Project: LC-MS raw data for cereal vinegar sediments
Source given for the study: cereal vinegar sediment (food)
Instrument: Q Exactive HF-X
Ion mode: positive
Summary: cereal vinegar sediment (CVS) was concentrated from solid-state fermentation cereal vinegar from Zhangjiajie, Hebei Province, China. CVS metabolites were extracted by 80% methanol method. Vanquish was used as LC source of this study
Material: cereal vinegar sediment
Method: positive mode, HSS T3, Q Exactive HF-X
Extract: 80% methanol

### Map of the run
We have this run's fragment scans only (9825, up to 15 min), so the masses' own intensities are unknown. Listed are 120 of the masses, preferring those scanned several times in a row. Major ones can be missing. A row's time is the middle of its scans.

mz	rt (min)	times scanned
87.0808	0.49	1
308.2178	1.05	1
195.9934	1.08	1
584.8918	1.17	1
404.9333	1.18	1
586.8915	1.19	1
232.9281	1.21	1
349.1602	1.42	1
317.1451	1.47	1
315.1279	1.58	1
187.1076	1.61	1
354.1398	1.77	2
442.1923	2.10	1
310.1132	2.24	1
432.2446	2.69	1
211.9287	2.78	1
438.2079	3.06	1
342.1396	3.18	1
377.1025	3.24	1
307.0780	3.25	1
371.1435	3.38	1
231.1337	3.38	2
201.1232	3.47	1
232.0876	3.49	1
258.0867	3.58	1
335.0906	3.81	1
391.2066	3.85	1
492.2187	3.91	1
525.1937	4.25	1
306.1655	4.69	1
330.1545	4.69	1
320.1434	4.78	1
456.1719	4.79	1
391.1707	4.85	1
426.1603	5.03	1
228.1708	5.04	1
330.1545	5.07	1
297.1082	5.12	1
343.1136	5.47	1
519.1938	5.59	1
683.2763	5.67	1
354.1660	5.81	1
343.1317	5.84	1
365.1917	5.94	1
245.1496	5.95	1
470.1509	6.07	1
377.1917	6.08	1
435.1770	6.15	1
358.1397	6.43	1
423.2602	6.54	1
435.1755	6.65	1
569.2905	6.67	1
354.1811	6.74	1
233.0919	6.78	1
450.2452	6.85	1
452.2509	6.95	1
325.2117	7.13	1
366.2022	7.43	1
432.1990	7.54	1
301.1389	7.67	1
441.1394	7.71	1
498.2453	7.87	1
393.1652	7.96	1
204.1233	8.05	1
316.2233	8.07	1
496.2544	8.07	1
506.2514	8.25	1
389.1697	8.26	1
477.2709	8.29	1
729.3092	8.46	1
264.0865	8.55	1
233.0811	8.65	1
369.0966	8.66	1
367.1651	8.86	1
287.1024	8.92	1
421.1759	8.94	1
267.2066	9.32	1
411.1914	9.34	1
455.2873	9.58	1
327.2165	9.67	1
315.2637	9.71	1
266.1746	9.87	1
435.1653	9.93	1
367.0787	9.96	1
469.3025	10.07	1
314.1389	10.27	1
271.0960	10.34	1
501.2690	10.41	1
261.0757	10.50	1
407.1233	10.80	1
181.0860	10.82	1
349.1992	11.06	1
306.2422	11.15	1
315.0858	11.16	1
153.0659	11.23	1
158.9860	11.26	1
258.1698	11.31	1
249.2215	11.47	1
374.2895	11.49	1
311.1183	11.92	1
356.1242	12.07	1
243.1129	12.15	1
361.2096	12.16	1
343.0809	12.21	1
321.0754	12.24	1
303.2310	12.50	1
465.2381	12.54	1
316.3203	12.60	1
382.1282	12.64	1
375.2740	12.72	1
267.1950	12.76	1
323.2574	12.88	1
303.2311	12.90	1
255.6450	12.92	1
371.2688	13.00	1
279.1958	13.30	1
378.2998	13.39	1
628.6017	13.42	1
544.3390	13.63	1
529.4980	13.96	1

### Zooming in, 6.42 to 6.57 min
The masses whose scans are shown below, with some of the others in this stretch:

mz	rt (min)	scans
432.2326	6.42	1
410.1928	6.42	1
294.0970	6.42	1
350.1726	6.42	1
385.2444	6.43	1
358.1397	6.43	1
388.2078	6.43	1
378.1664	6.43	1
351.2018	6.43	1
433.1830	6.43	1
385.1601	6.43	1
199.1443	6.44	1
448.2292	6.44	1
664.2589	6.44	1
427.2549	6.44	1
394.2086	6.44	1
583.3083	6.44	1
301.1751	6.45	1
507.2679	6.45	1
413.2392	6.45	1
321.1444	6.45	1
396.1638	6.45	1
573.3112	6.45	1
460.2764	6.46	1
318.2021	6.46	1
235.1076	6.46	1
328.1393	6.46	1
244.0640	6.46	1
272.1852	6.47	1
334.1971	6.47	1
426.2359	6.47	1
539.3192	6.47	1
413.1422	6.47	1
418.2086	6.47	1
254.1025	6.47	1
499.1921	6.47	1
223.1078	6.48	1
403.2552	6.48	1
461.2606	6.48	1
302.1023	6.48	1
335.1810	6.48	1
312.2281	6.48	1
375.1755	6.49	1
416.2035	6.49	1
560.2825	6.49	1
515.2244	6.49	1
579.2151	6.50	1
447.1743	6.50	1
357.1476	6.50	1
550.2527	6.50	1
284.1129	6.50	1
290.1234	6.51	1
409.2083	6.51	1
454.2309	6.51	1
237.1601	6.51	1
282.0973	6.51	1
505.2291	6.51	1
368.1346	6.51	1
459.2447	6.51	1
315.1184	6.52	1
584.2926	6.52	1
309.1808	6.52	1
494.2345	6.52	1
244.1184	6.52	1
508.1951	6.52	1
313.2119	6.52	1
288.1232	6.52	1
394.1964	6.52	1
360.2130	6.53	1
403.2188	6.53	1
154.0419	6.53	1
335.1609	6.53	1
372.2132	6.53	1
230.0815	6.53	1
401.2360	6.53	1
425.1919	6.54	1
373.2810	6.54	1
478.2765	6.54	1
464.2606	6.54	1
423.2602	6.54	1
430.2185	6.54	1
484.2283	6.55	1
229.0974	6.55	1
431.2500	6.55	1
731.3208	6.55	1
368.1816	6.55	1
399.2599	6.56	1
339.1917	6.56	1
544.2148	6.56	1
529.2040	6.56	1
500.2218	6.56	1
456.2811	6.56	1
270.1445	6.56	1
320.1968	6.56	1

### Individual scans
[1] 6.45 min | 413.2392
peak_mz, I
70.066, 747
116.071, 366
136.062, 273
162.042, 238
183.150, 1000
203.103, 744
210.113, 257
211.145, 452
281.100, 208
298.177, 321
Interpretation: Likely formula C19H32N4O6 ([M+H]+, ion C19H33N4O6+). Class: Polypeptides.
Assigned peaks:
- 298.177 C14H24N3O4+
- 211.145 C11H19N2O2+
- 210.113 C11H16NO3+
- 203.103 C8H15N2O4+
- 183.150 C10H19N2O+
- 116.071 C5H10NO2+
- 70.066 C4H8N+

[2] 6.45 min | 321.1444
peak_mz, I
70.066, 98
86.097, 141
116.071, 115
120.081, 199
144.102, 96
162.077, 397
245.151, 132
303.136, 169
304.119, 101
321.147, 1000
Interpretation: Ion formula C16H21N2O5+; adduct and structure open.
Assigned peaks:
- 321.147 C16H21N2O5+ precursor
- 304.119 C16H18NO5+ (loss of NH3)
- 303.136 C16H19N2O4+ (loss of H2O)
- 162.077 C6H12NO4+
- 144.102 C7H14NO2+
- 120.081 C8H10N+
- 116.071 C5H10NO2+
- 86.097 C5H12N+
- 70.066 C4H8N+

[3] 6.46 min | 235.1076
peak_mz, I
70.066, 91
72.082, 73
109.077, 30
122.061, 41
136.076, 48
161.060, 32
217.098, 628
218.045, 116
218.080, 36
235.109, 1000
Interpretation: Ion formula C12H15N2O3+; adduct and structure open.
Assigned peaks:
- 235.109 C12H15N2O3+ precursor
- 217.098 C12H13N2O2+ (loss of H2O)
- 161.060 C10H9O2+ (loss of C2H6N2O)
- 136.076 C8H10NO+ (loss of C4H5NO2)
- 122.061 C7H8NO+
- 109.077 C6H9N2+
- 72.082 C4H10N+
- 70.066 C4H8N+

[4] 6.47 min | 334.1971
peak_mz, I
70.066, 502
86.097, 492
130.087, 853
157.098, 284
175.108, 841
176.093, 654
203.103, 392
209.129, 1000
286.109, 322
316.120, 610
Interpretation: Likely formula C14H27N3O6 ([M+H]+, ion C14H28N3O6+).
Assigned peaks:
- 209.129 C11H17N2O2+
- 203.103 C8H15N2O4+
- 176.093 C7H14NO4+
- 175.108 C7H15N2O3+
- 157.098 C7H13N2O2+
- 130.087 C6H12NO2+
- 86.097 C5H12N+
- 70.066 C4H8N+

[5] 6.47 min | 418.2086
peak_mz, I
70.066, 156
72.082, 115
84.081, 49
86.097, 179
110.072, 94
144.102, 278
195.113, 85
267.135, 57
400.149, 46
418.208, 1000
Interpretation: Low-mass fragments fit 144.102 C7H14NO2+, 110.072 C5H8N3+, 86.097 C5H12N+, 84.081 C5H10N+, 72.082 C4H10N+, 70.066 C4H8N+. Ranked ion formulas (unconfirmed): C20H28N5O5+, score 0.30. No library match.

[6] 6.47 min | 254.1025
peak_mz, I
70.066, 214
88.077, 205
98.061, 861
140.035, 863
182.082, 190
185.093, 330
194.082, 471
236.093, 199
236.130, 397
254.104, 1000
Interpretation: Likely formula C12H15NO5 ([M+H]+, ion C12H16NO5+).
Assigned peaks:
- 254.104 C12H16NO5+ precursor
- 236.093 C12H14NO4+ (loss of H2O)
- 194.082 C10H12NO3+ (loss of C2H4O2)
- 182.082 C9H12NO3+ (loss of C3H4O2)
- 140.035 C6H6NO3+
- 98.061 C5H8NO+
- 88.077 C4H10NO+
- 70.066 C4H8N+

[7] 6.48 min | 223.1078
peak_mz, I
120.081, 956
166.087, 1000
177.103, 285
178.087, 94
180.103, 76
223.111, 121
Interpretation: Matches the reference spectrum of Glycyl-L-phenylalanine. Formula C11H14N2O3, ion [M+H]+, structure NCC(=O)NC(Cc1ccccc1)C(=O)O. Compound class: Organic acids and derivatives / Carboxylic acids and derivatives.
Assigned peaks:
- 223.111 C11H15N2O3+ precursor
- 177.103 C10H13N2O+ (loss of CH2O2)
- 166.087 C9H12NO2+ from *NC(Cc1ccccc1)C(=O)O
- 120.081 C8H10N+ phenylalanine immonium

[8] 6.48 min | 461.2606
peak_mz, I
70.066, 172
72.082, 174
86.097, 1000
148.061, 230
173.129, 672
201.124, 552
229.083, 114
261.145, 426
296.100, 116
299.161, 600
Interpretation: Likely formula C20H36N4O8 ([M+H]+, ion C20H37N4O8+).
Assigned peaks:
- 299.161 C14H23N2O5+
- 261.145 C11H21N2O5+
- 229.083 C9H13N2O5+
- 201.124 C9H17N2O3+
- 173.129 C8H17N2O2+
- 148.061 C5H10NO4+
- 86.097 C5H12N+
- 72.082 C4H10N+
- 70.066 C4H8N+

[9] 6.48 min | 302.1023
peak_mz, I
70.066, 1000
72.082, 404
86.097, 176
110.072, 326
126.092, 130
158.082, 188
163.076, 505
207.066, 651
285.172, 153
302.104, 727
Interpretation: Ion formula probably C16H16NO5+.
Assigned peaks:
- 302.104 C16H16NO5+ precursor
- 207.066 C11H11O4+ (loss of C5H5NO)
- 163.076 C10H11O2+
- 72.082 C4H10N+
- 70.066 C4H8N+

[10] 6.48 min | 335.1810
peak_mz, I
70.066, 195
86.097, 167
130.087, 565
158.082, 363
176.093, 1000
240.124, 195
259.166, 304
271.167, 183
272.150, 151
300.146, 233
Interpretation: Likely formula C14H26N2O7 ([M+H]+, ion C14H27N2O7+). Class: Carboxylic acids and derivatives.
Assigned peaks:
- 300.146 C14H22NO6+ (loss of H2O + NH3)
- 272.150 C13H22NO5+ (loss of CH5NO2)
- 271.167 C13H23N2O4+ (loss of CH2O2 + H2O)
- 259.166 C12H23N2O4+ (loss of C2H4O3)
- 240.124 C12H18NO4+
- 176.093 C7H14NO4+
- 158.082 C7H12NO3+
- 130.087 C6H12NO2+
- 86.097 C5H12N+
- 70.066 C4H8N+

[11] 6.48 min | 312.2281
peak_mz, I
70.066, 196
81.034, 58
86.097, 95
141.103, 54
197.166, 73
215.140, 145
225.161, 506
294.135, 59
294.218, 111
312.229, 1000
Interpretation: Ion formula probably C16H30N3O3+.
Assigned peaks:
- 312.229 C16H30N3O3+ precursor
- 225.161 C12H21N2O2+ (loss of C4H9NO)
- 215.140 C10H19N2O3+ (loss of C6H11N)
- 197.166 C11H21N2O+
- 141.103 C7H13N2O+
- 86.097 C5H12N+
- 81.034 C5H5O+
- 70.066 C4H8N+

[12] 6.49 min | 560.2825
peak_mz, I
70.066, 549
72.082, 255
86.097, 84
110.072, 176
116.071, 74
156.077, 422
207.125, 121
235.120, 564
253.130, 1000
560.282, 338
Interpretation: Likely formula C26H37N7O7 ([M+H]+, ion C26H38N7O7+). Class: Polypeptides.
Assigned peaks:
- 560.282 C26H38N7O7+ precursor
- 235.120 C11H15N4O2+
- 207.125 C10H15N4O+
- 156.077 C6H10N3O2+
- 116.071 C5H10NO2+
- 110.072 C5H8N3+
- 86.097 C5H12N+
- 72.082 C4H10N+
- 70.066 C4H8N+

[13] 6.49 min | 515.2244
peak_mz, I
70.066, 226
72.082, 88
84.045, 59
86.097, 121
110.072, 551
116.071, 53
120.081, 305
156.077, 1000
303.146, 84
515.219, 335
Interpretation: Likely formula C24H30N6O7 ([M+H]+, ion C24H31N6O7+). Class: Polypeptides.
Assigned peaks:
- 156.077 C6H10N3O2+
- 120.081 C8H10N+
- 116.071 C5H10NO2+
- 110.072 C5H8N3+
- 86.097 C5H12N+
- 84.045 C4H6NO+
- 72.082 C4H10N+
- 70.066 C4H8N+

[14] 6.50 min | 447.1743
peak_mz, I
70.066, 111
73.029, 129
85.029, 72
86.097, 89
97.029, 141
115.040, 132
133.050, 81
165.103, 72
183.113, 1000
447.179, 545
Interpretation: Ion formula probably C22H27N2O8+. This scan alone may not settle the call.
Assigned peaks:
- 447.179 C22H27N2O8+ precursor
- 183.113 C9H15N2O2+
- 165.103 C9H13N2O+
- 133.050 C5H9O4+
- 115.040 C5H7O3+
- 97.029 C5H5O2+
- 86.097 C5H12N+
- 85.029 C4H5O2+
- 73.029 C3H5O2+
- 70.066 C4H8N+

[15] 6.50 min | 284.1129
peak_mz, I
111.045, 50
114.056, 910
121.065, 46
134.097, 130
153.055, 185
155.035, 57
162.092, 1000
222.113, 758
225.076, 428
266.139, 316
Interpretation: Likely formula C13H17NO6 ([M+H]+, ion C13H18NO6+).
Assigned peaks:
- 225.076 C11H13O5+ (loss of C2H5NO)
- 222.113 C12H16NO3+ (loss of CH2O3)
- 162.092 C10H12NO+
- 155.035 C7H7O4+
- 153.055 C8H9O3+
- 134.097 C9H12N+
- 121.065 C8H9O+
- 114.056 C5H8NO2+
- 111.045 C6H7O2+

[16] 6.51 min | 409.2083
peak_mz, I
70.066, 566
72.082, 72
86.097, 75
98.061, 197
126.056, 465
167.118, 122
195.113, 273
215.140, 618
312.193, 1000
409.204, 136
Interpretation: Likely formula C19H28N4O6 ([M+H]+, ion C19H29N4O6+).
Assigned peaks:
- 312.193 C15H26N3O4+ (loss of C4H3NO2)
- 215.140 C10H19N2O3+
- 195.113 C10H15N2O2+
- 167.118 C9H15N2O+
- 126.056 C6H8NO2+
- 98.061 C5H8NO+
- 86.097 C5H12N+
- 72.082 C4H10N+
- 70.066 C4H8N+
Possible structures for C19H28N4O6 [M+H]+ (probability):
- CC(C)C1NC(=O)C2CCCN2C(=O)C2CCCN2C(=O)CC(C(=O)O)NC1=O, p=0.20
- other, p=0.80

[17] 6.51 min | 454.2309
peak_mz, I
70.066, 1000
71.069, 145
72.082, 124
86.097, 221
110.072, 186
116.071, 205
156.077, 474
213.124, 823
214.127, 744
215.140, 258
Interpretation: Low-mass fragments fit 156.077 C6H10N3O2+, 116.071 C5H10NO2+, 110.072 C5H8N3+, 86.097 C5H12N+, 72.082 C4H10N+, 70.066 C4H8N+. No confident formula. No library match.

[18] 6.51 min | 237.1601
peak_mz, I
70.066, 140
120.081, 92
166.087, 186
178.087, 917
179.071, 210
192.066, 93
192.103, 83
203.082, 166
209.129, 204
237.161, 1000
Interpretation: Ion formula C13H21N2O2+; adduct and structure open.
Assigned peaks:
- 237.161 C13H21N2O2+ precursor
- 209.129 C11H17N2O2+ (loss of C2H4)
- 192.103 C11H14NO2+ (loss of C2H7N)
- 178.087 C10H12NO2+ (loss of C3H9N)
- 166.087 C9H12NO2+ (loss of C4H9N)
- 120.081 C8H10N+
- 70.066 C4H8N+

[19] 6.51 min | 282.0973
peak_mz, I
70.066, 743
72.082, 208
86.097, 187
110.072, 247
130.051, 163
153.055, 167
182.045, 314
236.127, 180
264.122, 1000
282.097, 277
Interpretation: Likely formula C13H15NO6 ([M+H]+, ion C13H16NO6+).
Assigned peaks:
- 282.097 C13H16NO6+ precursor
- 182.045 C8H8NO4+
- 153.055 C8H9O3+
- 130.051 C5H8NO3+
- 86.097 C5H12N+
- 72.082 C4H10N+
- 70.066 C4H8N+

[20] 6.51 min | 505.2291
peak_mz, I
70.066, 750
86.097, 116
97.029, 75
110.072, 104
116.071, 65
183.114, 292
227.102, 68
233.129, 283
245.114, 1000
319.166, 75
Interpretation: Likely formula C24H32N4O8 ([M+H]+, ion C24H33N4O8+). Class: Polypeptides.
Assigned peaks:
- 319.166 C17H23N2O4+
- 245.114 C10H17N2O5+
- 233.129 C13H17N2O2+
- 183.114 C9H15N2O2+
- 116.071 C5H10NO2+
- 110.072 C5H8N3+
- 97.029 C5H5O2+
- 86.097 C5H12N+
- 70.066 C4H8N+
Possible structures for C24H32N4O8 [M+H]+ (probability):
- O=C(O)CCC(NC(=O)C1CCCN1C(=O)C(Cc1ccc(O)cc1)NC(=O)C1CCCN1)C(=O)O (in silico), p=0.16
- other, p=0.84

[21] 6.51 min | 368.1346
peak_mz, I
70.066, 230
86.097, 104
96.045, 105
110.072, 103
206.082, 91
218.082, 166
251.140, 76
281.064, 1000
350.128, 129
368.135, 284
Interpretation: Ion formula probably C17H22NO8+. Another ion of the same compound would help confirm this.

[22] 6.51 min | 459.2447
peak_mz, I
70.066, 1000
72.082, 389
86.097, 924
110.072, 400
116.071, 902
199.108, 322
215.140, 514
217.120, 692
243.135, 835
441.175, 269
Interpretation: Likely formula C20H34N4O8 ([M+H]+, ion C20H35N4O8+).
Assigned peaks:
- 243.135 C11H19N2O4+
- 217.120 C9H17N2O4+
- 215.140 C10H19N2O3+
- 199.108 C9H15N2O3+
- 116.071 C5H10NO2+
- 110.072 C5H8N3+
- 86.097 C5H12N+
- 72.082 C4H10N+
- 70.066 C4H8N+

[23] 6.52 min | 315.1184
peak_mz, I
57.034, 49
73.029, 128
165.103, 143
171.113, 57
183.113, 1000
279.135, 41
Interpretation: Likely formula C13H18N2O7 ([M+H]+, ion C13H19N2O7+).
Assigned peaks:
- 183.113 C9H15N2O2+
- 171.113 C8H15N2O2+
- 165.103 C9H13N2O+
- 73.029 C3H5O2+
- 57.034 C3H5O+
Possible structures for C13H18N2O7 [M+H]+ (probability):
- 2-(4-ethoxy-2-nitroanilino)oxane-3,4,5-triol, CCOc1ccc(NC2OCC(O)C(O)C2O)c([N+](=O)[O-])c1, p=0.28
- other, p=0.72

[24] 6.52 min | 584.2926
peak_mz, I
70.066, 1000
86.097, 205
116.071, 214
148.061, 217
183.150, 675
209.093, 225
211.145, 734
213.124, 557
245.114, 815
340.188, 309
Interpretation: Low-mass fragments fit 116.071 C5H10NO2+, 86.097 C5H12N+, 70.066 C4H8N+. No confident formula. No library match.

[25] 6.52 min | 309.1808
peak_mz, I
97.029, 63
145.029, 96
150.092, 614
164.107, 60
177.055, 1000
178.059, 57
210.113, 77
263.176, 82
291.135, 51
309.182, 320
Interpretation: Ion formula C16H25N2O4+; adduct and structure open.
Assigned peaks:
- 309.182 C16H25N2O4+ precursor
- 263.176 C15H23N2O2+ (loss of CH2O2)
- 210.113 C11H16NO3+ (loss of C5H9NO)
- 177.055 C10H9O3+
- 164.107 C10H14NO+
- 150.092 C9H12NO+
- 145.029 C9H5O2+
- 97.029 C5H5O2+

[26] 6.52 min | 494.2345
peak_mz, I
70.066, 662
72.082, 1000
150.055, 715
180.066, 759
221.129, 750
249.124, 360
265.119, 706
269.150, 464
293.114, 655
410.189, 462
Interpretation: Low-mass fragments fit 72.082 C4H10N+, 70.066 C4H8N+. No confident formula. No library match.

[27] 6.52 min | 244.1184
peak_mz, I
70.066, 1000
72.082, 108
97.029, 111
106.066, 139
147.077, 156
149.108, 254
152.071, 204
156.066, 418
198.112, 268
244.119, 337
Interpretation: Likely formula C11H17NO5 ([M+H]+, ion C11H18NO5+). Class: Carboxylic acids and derivatives.
Assigned peaks:
- 244.119 C11H18NO5+ precursor
- 198.112 C10H16NO3+ (loss of CH2O2)
- 156.066 C7H10NO3+ (loss of C4H8O2)
- 152.071 C8H10NO2+ (loss of C3H8O3)
- 106.066 C7H8N+
- 97.029 C5H5O2+
- 72.082 C4H10N+
- 70.066 C4H8N+

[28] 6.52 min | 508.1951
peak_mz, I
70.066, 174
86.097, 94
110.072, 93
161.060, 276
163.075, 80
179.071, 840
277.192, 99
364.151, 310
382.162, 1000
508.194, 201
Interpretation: Low-mass fragments fit 110.072 C5H8N3+, 86.097 C5H12N+, 70.066 C4H8N+. No confident formula. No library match.

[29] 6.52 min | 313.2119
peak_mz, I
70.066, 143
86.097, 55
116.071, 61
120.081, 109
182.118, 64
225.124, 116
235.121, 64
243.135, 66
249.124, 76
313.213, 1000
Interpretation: Low-mass fragments fit 120.081 C8H10N+, 116.071 C5H10NO2+, 86.097 C5H12N+, 70.066 C4H8N+. Ranked ion formulas (unconfirmed): C16H29N2O4+, score 0.40. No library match.

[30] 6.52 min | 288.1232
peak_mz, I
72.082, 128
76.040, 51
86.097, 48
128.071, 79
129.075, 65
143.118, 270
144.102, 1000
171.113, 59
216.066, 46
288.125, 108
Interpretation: Ion C16H18NO4+; neutral C16H17NO4, RDBE 9; structure open.
Assigned peaks:
- 288.125 C16H18NO4+ precursor
- 216.066 C12H10NO3+ (loss of C4H8O)
- 128.071 C6H10NO2+
- 86.097 C5H12N+
- 76.040 C2H6NO2+
- 72.082 C4H10N+

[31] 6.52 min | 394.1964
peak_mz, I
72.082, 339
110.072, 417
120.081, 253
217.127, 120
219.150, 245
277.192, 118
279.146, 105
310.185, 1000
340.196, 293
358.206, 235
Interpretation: Likely formula C17H29N3O6 ([M+Na]+, ion C17H29N3NaO6+). Another ion of the same compound would help confirm this.
Assigned peaks:
- 277.192 C16H25N2O2+
- 219.150 C13H19N2O+
- 120.081 C8H10N+
- 110.072 C5H8N3+
- 72.082 C4H10N+

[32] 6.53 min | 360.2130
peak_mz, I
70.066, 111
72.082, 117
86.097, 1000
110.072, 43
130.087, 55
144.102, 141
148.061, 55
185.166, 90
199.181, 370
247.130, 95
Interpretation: Likely formula C16H29N3O6 ([M+H]+, ion C16H30N3O6+).
Assigned peaks:
- 247.130 C10H19N2O5+
- 199.181 C11H23N2O+
- 185.166 C10H21N2O+
- 148.061 C5H10NO4+
- 144.102 C7H14NO2+
- 130.087 C6H12NO2+
- 110.072 C5H8N3+
- 86.097 C5H12N+
- 72.082 C4H10N+
- 70.066 C4H8N+
Possible structures for C16H29N3O6 [M+H]+ (probability):
- Ile-Ile-Asp, CCC(C)C(N)C(=O)NC(C(=O)NC(CC(=O)O)C(=O)O)C(C)CC, p=0.11
- Ile-Leu-Asp, CCC(C)C(N)C(=O)NC(CC(C)C)C(=O)NC(CC(=O)O)C(=O)O, p=0.09
- Leu-Ile-Asp, CCC(C)C(NC(=O)C(N)CC(C)C)C(=O)NC(CC(=O)O)C(=O)O, p=0.08
- Leu-Leu-Asp, CC(C)CC(N)C(=O)NC(CC(C)C)C(=O)NC(CC(=O)O)C(=O)O, p=0.06
- other, p=0.66

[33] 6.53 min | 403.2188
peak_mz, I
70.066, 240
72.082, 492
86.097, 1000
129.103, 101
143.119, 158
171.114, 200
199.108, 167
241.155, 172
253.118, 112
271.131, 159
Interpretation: Low-mass fragments fit 171.114 C8H15N2O2+, 143.119 C7H15N2O+, 129.103 C6H13N2O+, 86.097 C5H12N+, 72.082 C4H10N+, 70.066 C4H8N+. Ranked ion formulas (unconfirmed): C17H31N4O7+, score 0.24. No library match.

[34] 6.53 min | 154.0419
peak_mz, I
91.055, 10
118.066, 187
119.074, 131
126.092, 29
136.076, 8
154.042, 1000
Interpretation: Ion formula C8H9ClN+; adduct and structure open.
Assigned peaks:
- 154.042 C8H9ClN+ precursor
- 119.074 C8H9N+•
- 118.066 C8H8N+ (loss of HCl)
- 91.055 C7H7+ (loss of CH2ClN)
Possible structures for C8H8ClN [M+H]+ (probability):
- 5-chloro-2,3-dihydro-1H-indole, Clc1ccc2c(c1)CCN2, p=0.12
- 4-chloro-2,3-dihydro-1H-indole, Clc1cccc2c1CCN2, p=0.08
- 7-chloro-2,3-dihydro-1H-indole, Clc1cccc2c1NCC2, p=0.07
- 6-chloro-2,3-dihydro-1H-indole, Clc1ccc2c(c1)NCC2, p=0.03
- other, p=0.70

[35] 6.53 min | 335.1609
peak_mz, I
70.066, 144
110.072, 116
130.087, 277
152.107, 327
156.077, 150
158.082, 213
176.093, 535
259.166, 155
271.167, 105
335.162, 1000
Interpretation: Low-mass fragments fit 158.082 C7H12NO3+, 156.077 C6H10N3O2+, 152.107 C9H14NO+, 130.087 C6H12NO2+, 110.072 C5H8N3+, 70.066 C4H8N+. No confident formula. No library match.

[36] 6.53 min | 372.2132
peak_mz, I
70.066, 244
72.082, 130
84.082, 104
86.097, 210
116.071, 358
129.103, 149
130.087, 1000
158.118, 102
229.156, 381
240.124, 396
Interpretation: Appears at about the same time as scan 31, and together they fit one molecule, C17H29N3O6, as [M+Na]+ there and [M+H]+ here. The ion is then C17H30N3O6+.
Assigned peaks:
- 240.124 C12H18NO4+
- 229.156 C11H21N2O3+
- 158.118 C8H16NO2+
- 130.087 C6H12NO2+
- 129.103 C6H13N2O+
- 116.071 C5H10NO2+
- 86.097 C5H12N+
- 84.082 C5H10N+
- 72.082 C4H10N+
- 70.066 C4H8N+

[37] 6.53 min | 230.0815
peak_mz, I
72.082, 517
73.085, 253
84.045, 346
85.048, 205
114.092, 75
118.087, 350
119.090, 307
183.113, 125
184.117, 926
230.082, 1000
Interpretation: Ion formula probably C13H12NO3+. Another ion of the same compound would help confirm this.

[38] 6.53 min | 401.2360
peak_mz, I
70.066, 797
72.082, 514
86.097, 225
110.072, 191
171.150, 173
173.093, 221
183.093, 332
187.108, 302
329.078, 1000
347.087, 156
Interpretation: Low-mass fragments fit 173.093 C7H13N2O3+, 171.150 C9H19N2O+, 110.072 C5H8N3+, 86.097 C5H12N+, 72.082 C4H10N+, 70.066 C4H8N+. No confident formula. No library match.

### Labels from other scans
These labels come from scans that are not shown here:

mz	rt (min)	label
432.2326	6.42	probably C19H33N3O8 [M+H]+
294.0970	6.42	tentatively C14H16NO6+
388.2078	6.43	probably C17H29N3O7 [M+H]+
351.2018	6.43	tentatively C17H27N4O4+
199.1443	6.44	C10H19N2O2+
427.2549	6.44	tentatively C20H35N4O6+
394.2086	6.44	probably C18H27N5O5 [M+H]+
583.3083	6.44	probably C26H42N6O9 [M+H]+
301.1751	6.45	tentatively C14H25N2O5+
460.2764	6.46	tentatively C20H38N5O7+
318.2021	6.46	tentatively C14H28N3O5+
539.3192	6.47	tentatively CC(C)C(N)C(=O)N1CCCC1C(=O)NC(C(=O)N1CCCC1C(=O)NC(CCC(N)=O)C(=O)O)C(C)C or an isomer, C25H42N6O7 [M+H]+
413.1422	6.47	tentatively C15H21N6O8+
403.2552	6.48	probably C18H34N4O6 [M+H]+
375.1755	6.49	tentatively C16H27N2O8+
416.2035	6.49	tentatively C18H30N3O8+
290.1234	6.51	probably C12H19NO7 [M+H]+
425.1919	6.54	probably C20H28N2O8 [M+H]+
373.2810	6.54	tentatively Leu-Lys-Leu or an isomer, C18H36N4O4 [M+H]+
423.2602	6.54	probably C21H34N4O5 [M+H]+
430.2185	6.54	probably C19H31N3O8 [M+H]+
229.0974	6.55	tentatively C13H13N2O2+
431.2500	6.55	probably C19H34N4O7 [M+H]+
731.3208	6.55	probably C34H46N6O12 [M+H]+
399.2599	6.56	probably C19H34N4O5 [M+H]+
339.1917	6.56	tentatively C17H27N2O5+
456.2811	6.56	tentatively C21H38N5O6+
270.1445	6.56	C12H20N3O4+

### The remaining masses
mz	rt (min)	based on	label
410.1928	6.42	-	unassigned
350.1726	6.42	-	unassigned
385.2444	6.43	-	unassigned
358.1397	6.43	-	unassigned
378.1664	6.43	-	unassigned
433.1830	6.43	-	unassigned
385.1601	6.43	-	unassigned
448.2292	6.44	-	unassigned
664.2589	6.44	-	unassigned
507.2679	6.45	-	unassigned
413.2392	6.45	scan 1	probably C19H32N4O6 [M+H]+
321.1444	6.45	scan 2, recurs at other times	C16H21N2O5+ (perhaps background, or a peak's tail)
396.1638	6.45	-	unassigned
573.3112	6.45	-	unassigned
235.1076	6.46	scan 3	C12H15N2O3+
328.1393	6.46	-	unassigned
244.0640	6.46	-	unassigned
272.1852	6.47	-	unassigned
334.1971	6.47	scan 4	probably C14H27N3O6 [M+H]+
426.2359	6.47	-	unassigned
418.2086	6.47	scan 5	unassigned
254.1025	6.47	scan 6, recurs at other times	probably C12H15NO5 [M+H]+ (perhaps background, or a peak's tail)
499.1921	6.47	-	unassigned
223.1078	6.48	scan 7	putatively Glycyl-L-phenylalanine, C11H14N2O3 [M+H]+
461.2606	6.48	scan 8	probably C20H36N4O8 [M+H]+
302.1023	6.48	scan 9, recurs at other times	tentatively C16H16NO5+ (perhaps background, or a peak's tail)
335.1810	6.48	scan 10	probably C14H26N2O7 [M+H]+
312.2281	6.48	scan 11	tentatively C16H30N3O3+
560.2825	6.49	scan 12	probably C26H37N7O7 [M+H]+
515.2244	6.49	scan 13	probably C24H30N6O7 [M+H]+
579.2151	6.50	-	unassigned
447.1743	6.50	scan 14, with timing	tentatively C22H27N2O8+, though it may just be [M+Na]+ of the molecule that gives 425.1919 (C20H28N2O8)
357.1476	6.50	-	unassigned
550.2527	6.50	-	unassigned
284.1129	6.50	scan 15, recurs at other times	probably C13H17NO6 [M+H]+ (perhaps background, or a peak's tail)
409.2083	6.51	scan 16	probably C19H28N4O6 [M+H]+
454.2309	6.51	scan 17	unassigned
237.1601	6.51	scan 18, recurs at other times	C13H21N2O2+ (perhaps background, or a peak's tail)
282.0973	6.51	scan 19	probably C13H15NO6 [M+H]+
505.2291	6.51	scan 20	probably C24H32N4O8 [M+H]+
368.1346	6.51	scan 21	tentatively C17H22NO8+
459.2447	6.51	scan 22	probably C20H34N4O8 [M+H]+
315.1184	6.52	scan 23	probably C13H18N2O7 [M+H]+
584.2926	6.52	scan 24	unassigned
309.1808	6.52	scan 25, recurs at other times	C16H25N2O4+ (perhaps background, or a peak's tail)
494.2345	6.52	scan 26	unassigned
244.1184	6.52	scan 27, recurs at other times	probably C11H17NO5 [M+H]+ (perhaps background, or a peak's tail)
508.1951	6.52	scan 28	unassigned
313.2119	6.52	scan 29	unassigned
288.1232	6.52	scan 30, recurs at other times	C16H18NO4+ (perhaps background, or a peak's tail)
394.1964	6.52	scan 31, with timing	probably [M+Na]+ of the molecule that gives 372.2132 (C17H29N3O6)
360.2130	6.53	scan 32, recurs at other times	probably C16H29N3O6 [M+H]+ (perhaps background, or a peak's tail)
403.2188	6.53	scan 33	unassigned
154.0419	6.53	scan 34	C8H9ClN+
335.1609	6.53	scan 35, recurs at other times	unassigned (perhaps background, or a peak's tail)
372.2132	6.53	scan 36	probably C17H29N3O6 [M+H]+
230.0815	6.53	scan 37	tentatively C13H12NO3+
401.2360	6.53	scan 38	unassigned
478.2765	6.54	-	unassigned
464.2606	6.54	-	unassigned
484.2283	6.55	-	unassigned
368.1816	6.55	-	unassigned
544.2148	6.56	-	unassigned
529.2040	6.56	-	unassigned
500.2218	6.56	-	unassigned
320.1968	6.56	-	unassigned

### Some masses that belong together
- At 6.53 min, 2 masses probably come from one molecule, C17H29N3O6: 372.2132 [M+H]+ and 394.1964 [M+Na]+.